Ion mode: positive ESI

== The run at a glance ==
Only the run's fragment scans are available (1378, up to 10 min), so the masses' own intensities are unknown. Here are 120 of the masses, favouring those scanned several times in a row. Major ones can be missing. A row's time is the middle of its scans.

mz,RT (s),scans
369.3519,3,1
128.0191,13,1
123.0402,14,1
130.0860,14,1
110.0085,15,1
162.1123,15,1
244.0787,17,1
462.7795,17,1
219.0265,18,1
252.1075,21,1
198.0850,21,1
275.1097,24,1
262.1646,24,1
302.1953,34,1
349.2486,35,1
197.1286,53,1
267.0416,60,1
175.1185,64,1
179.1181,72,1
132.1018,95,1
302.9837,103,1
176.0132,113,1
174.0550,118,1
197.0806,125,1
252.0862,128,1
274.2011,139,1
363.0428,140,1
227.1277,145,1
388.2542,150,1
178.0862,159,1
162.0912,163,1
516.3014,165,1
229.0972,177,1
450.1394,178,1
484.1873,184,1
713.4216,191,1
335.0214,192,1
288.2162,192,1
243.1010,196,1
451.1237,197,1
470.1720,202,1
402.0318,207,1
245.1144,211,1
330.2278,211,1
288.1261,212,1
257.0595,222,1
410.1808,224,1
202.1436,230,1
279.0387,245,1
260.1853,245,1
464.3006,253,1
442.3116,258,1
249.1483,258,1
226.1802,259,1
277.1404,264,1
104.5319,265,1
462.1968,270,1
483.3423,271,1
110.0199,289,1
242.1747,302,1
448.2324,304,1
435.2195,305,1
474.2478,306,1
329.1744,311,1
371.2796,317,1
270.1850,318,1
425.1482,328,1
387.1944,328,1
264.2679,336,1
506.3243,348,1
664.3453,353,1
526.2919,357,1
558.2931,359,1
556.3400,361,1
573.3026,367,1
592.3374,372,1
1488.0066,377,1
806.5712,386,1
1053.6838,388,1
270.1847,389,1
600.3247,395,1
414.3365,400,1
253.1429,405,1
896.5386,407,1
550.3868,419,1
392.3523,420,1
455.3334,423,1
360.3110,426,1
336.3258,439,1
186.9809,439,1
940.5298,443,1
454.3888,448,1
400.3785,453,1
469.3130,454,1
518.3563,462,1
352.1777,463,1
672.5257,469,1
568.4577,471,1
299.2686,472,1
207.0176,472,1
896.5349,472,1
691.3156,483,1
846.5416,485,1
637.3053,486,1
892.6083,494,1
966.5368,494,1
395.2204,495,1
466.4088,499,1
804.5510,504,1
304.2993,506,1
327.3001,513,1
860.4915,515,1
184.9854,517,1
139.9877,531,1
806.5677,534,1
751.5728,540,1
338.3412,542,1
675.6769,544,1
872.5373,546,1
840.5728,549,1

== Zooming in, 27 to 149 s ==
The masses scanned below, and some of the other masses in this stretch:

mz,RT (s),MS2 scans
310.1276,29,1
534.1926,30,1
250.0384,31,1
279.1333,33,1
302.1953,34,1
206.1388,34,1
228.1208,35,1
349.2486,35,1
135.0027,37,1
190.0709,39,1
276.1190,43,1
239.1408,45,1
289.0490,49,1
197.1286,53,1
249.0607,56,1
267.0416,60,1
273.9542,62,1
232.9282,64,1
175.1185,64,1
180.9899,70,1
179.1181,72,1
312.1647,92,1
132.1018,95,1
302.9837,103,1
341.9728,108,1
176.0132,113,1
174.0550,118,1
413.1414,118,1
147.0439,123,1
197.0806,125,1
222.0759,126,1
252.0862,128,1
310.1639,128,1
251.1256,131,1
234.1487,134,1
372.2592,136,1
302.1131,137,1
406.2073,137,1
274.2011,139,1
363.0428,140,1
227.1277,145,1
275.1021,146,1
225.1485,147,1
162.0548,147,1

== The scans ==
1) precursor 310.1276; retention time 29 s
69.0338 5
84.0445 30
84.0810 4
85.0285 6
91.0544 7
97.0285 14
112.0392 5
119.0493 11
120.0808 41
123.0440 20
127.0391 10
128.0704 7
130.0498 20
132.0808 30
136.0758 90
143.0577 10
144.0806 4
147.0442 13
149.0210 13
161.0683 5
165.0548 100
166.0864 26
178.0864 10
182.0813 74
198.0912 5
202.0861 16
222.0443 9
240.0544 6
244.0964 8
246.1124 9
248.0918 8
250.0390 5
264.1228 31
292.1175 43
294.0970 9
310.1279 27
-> Ion formula C15H20NO6+; adduct and structure open. (p = 0.97).
Peaks:
- 69.0338: C4H5O+
- 84.0445: C4H6NO+
- 84.0810: C5H10N+
- 85.0285: C4H5O2+
- 91.0544: C7H7+
- 97.0285: C5H5O2+
- 112.0392: C5H6NO2+ loss of C10H14O4
- 119.0493: C8H7O+ loss of C7H13NO5
- 120.0808: C8H10N+ loss of C7H10O6
- 123.0440: C7H7O2+ loss of C8H13NO4
- 127.0391: C6H7O3+ loss of C9H13NO3
- 128.0704: C6H10NO2+ loss of C9H10O4
- 130.0498: C5H8NO3+ loss of C10H12O3
- 132.0808: C9H10N+ loss of C6H10O6
- 136.0758: C8H10NO+ loss of C7H10O5
- 144.0806: C10H10N+ loss of C5H10O6
- 147.0442: C9H7O2+ loss of C6H13NO4
- 165.0548: C9H9O3+ loss of C6H11NO3
- 166.0864: C9H12NO2+ loss of C6H8O4
- 178.0864: C10H12NO2+ loss of C5H8O4
- 182.0813: C9H12NO3+ loss of C6H8O3
- 198.0912: C13H12NO+
- 202.0861: C12H12NO2+ loss of C3H8O4
- 244.0964: C14H14NO3+
- 246.1124: C14H16NO3+ loss of CH2O2 + H2O
- 248.0918: C13H14NO4+ loss of C2H6O2
- 264.1228: C14H18NO4+ loss of CH2O2
- 292.1175: C15H18NO5+ loss of H2O
- 294.0970: C14H16NO6+ loss of CH4
- 310.1279: C15H20NO6+ (precursor)

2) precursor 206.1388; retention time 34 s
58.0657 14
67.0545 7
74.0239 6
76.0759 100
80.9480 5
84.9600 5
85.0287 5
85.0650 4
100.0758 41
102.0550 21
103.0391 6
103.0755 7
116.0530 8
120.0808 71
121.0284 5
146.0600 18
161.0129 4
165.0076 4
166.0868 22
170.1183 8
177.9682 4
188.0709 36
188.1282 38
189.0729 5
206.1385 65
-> [M+H]+ of C9H19NO4; best candidate, uncertain: Dexpanthenol, CC(C)(CO)C(O)C(=O)NCCCO. (p = 0.58).
Peaks:
- 58.0657: C3H8N+ loss of C6H12O4
- 67.0545: C5H7+
- 74.0239: C2H4NO2+ loss of C7H16O2
- 76.0759: C3H10NO+ loss of C6H10O3
- 85.0287: C4H5O2+
- 85.0650: C5H9O+ loss of C4H11NO3
- 100.0758: C5H10NO+ loss of C4H10O3
- 102.0550: C4H8NO2+ loss of C5H12O2
- 103.0391: C4H7O3+ loss of C5H13NO
- 103.0755: C5H11O2+ loss of C4H9NO2
- 120.0808: C8H10N+
- 170.1183: C9H16NO2+ loss of 2 H2O
- 188.1282: C9H18NO3+ loss of H2O
- 206.1385: C9H20NO4+ (precursor)
Candidates for C9H19NO4 [M+H]+, with the chance of each:
- 58% Dexpanthenol, CC(C)(CO)C(O)C(=O)NCCCO
- 42% other

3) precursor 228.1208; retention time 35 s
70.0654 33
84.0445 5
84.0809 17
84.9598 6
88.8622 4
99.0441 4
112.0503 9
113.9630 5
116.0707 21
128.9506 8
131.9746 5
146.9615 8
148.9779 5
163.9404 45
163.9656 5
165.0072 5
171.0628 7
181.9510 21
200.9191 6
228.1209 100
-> Comes out with scan 2, and together they fit one molecule, C9H19NO4, as [M+H]+ there and [M+Na]+ here. That would make the ion C9H19NNaO4+.

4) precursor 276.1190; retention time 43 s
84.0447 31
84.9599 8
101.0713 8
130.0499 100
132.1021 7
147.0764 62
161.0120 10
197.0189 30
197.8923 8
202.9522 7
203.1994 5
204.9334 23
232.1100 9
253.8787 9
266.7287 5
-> Ion formula C10H18N3O6+; adduct and structure open. (p = 1.00). Likely class: Carboxylic acids and derivatives.
Peaks:
- 84.0447: C4H6NO+ loss of C6H12N2O5
- 101.0713: C4H9N2O+ loss of C6H9NO5
- 130.0499: C5H8NO3+ loss of C5H10N2O3
- 132.1021: C6H14NO2+ loss of C4H4N2O4
- 147.0764: C5H11N2O3+ loss of C5H7NO3

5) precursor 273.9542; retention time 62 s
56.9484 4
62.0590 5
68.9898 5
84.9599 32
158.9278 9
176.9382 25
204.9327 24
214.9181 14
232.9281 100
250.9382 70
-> Reads as inorganic or metal-containing ion. (p = 0.80)

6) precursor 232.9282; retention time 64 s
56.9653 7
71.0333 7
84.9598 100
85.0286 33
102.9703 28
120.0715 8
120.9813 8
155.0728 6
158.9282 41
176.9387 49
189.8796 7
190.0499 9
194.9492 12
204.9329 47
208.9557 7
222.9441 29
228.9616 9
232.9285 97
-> Reads as inorganic or metal-containing ion. (p = 0.80)

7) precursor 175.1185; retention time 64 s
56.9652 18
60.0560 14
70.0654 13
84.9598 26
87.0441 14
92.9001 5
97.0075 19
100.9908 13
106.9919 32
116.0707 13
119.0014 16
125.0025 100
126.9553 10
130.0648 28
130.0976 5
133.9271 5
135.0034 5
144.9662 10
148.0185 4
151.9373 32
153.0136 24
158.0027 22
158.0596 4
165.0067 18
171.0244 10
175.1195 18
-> Tentative composition C6H15N4O2+. A better scan would help confirm this. Much of the strong signal is not assigned to this ion.

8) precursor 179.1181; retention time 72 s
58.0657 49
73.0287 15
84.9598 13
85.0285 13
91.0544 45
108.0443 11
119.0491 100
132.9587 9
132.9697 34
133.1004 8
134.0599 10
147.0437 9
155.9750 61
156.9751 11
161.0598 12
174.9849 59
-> By mass alone: 108.0443 C6H6NO+, 91.0544 C7H7+, 58.0657 C3H8N+. Often a marker: 91.0544 (benzyl or tropylium); isomers are possible. Formula: undetermined. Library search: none.

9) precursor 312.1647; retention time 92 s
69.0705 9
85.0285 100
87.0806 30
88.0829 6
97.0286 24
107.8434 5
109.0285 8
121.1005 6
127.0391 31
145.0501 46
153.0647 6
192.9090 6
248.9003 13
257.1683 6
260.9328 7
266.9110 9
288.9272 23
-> C12H26NO8+; most likely C12H22O8 as [M+NH4]+. No structure assigned. (p = 0.95).
Peaks:
- 69.0705: C5H9+
- 85.0285: C4H5O2+
- 87.0806: C5H11O+
- 97.0286: C5H5O2+
- 109.0285: C6H5O2+
- 121.1005: C9H13+
- 127.0391: C6H7O3+
- 145.0501: C6H9O4+

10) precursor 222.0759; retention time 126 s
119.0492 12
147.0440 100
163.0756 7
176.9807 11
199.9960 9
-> Ion formula C11H12NO4+; adduct and structure open. (p = 1.00).
Peaks:
- 119.0492: C8H7O+ loss of C3H5NO3
- 147.0440: C9H7O2+ loss of C2H5NO2
- 163.0756: C10H11O2+ loss of CHNO2

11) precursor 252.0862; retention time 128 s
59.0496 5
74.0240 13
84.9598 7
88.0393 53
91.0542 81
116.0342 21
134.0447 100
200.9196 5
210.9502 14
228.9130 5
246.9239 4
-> Phenylacetylaspartic acid, C12H13NO5, [M+H]+, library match (level 2). SMILES O=C(O)CC(NC(=O)Cc1ccccc1)C(=O)O. (Carboxylic acids and derivatives).
Peaks:
- 74.0240: C2H4NO2+ loss of C10H10O3
- 88.0393: C3H6NO2+ loss of C9H8O3
- 91.0542: C7H7+ benzyl/tropylium
- 116.0342: C4H6NO3+ loss of C8H8O2
- 134.0447: C4H8NO4+ loss of C8H6O

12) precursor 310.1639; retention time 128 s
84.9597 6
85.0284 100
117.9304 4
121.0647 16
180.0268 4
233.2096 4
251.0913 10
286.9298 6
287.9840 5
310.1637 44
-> Tentative composition C16H24NO5+. A better scan would help confirm this. (p = 0.89).
Peaks:
- 85.0284: C4H5O2+
- 121.0647: C8H9O+ loss of C8H15NO4
- 251.0913: C13H15O5+ loss of C3H9N
- 310.1637: C16H24NO5+ (precursor)

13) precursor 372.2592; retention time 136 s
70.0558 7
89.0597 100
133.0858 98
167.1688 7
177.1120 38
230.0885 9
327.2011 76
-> C16H38NO8+; most likely C16H34O8 as [M+NH4]+. No structure assigned. (p = 0.94). Likely class: Organooxygen compounds.
Peaks:
- 89.0597: C4H9O2+
- 133.0858: C6H13O3+
- 177.1120: C8H17O4+
- 327.2011: C14H31O8+ loss of C2H7N
Candidates for C16H34O8 [M+NH4]+, with the chance of each:
- 20% CCOCCOCCOCCOCCOCCOCCOCCO
- 80% other

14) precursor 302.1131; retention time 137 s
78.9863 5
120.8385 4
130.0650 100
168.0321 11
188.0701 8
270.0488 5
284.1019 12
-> C15H16N3O4+ fits the precursor's mass; [M+H]+ of C15H15N3O4. Structure not assigned.
Peaks:
- 130.0650: C9H8N+ loss of C6H8N2O4
- 188.0701: C11H10NO2+ loss of C4H6N2O2
- 284.1019: C15H14N3O3+ loss of H2O

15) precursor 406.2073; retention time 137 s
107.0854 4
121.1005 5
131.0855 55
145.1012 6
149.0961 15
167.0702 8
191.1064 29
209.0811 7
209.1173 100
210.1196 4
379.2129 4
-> C18H32NO9+; most likely C18H28O9 as [M+NH4]+. No structure assigned. (p = 0.98). Likely class: Fatty Acyls.
Peaks:
- 107.0854: C8H11+
- 121.1005: C9H13+
- 131.0855: C10H11+
- 145.1012: C11H13+
- 149.0961: C10H13O+
- 167.0702: C9H11O3+
- 191.1064: C12H15O2+
- 209.0811: C11H13O4+
- 209.1173: C12H17O3+ loss of C6H15NO6
Candidates for C18H28O9 [M+NH4]+, with the chance of each:
- 14% CC=CC(CC1C(=O)CCC1CC(=O)O)OC1OC(CO)C(O)C(O)C1O
- 14% beta-Glucopyranosyl-11-hydroxyjasmonic acid, CC(C=CCC1C(=O)CCC1CC(=O)O)OC1OC(CO)C(O)C(O)C1O
- 9% O=C(O)CC1CCC(=O)C1CCC=CCOC1OC(CO)C(O)C(O)C1O
- 5% O=C(O)CC1CCC(=O)C1CC=CCCOC1C(CO)OC(O)C(O)C1O
- 58% other

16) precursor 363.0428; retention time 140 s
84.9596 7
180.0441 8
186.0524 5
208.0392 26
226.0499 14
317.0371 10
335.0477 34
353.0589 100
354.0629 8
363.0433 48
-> Mass differences fit CO to 335.0477, CH2O2 to 317.0371. Formula: undetermined. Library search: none.

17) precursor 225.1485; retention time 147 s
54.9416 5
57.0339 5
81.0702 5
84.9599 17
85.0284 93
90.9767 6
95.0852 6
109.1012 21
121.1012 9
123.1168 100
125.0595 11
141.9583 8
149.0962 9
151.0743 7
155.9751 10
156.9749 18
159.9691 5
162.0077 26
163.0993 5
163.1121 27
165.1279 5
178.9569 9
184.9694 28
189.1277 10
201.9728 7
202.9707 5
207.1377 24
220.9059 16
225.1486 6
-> Ion formula C13H21O3+; adduct and structure open. This ion alone may not settle the call. (p = 0.94).
Peaks:
- 57.0339: C3H5O+ loss of C10H16O2
- 81.0702: C6H9+ loss of C7H12O3
- 85.0284: C4H5O2+ loss of C9H16O
- 95.0852: C7H11+ loss of C6H10O3
- 109.1012: C8H13+ loss of C5H8O3
- 121.1012: C9H13+ loss of C4H8O3
- 123.1168: C9H15+ loss of C4H6O3
- 125.0595: C7H9O2+ loss of C6H12O
- 149.0962: C10H13O+ loss of C3H8O2
- 163.1121: C11H15O+ loss of C2H6O2
- 165.1279: C11H17O+ loss of C2H4O2
- 189.1277: C13H17O+ loss of 2 H2O
- 207.1377: C13H19O2+ loss of H2O
- 225.1486: C13H21O3+ (precursor)

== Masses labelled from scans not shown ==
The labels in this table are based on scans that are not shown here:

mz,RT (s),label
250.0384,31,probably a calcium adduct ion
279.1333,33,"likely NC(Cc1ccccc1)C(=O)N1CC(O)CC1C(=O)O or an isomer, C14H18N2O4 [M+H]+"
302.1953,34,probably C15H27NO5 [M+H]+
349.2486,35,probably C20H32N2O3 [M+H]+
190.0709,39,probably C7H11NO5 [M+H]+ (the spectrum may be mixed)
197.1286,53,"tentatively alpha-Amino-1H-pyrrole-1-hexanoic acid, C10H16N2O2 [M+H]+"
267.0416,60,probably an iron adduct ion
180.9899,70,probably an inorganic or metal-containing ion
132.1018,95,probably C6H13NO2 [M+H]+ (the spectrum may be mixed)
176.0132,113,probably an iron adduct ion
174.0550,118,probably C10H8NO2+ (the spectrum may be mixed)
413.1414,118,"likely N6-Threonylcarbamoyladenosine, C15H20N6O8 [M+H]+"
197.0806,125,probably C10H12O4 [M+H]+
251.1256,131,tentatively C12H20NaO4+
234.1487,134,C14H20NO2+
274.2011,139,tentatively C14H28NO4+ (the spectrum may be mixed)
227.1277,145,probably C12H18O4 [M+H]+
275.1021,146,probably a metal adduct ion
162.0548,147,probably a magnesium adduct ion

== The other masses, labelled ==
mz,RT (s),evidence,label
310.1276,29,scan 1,C15H20NO6+
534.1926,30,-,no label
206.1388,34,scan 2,"tentatively Dexpanthenol, C9H19NO4 [M+H]+"
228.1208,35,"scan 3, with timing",probably [M+Na]+ of the molecule that gives 206.1388 (tentatively Dexpanthenol)
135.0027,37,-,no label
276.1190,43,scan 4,C10H18N3O6+
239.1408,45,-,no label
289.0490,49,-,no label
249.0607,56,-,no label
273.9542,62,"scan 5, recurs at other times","probably an inorganic or metal-containing ion (perhaps background, or a peak's tail)"
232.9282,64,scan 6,probably an inorganic or metal-containing ion
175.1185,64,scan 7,tentatively C6H15N4O2+ (the spectrum may be mixed)
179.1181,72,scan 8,no label
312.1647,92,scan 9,probably C12H22O8 [M+NH4]+
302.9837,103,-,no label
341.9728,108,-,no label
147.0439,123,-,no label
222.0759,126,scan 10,C11H12NO4+
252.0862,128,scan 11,"putatively Phenylacetylaspartic acid, C12H13NO5 [M+H]+"
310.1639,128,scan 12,tentatively C16H24NO5+
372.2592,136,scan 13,probably C16H34O8 [M+NH4]+
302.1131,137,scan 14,probably C15H15N3O4 [M+H]+
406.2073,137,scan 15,probably C18H28O9 [M+NH4]+
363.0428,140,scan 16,no label
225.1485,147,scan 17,probably C13H21O3+

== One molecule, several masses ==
- At 34 s, 2 masses probably come from one molecule, tentatively Dexpanthenol (C9H19NO4): 206.1388 [M+H]+ and 228.1208 [M+Na]+.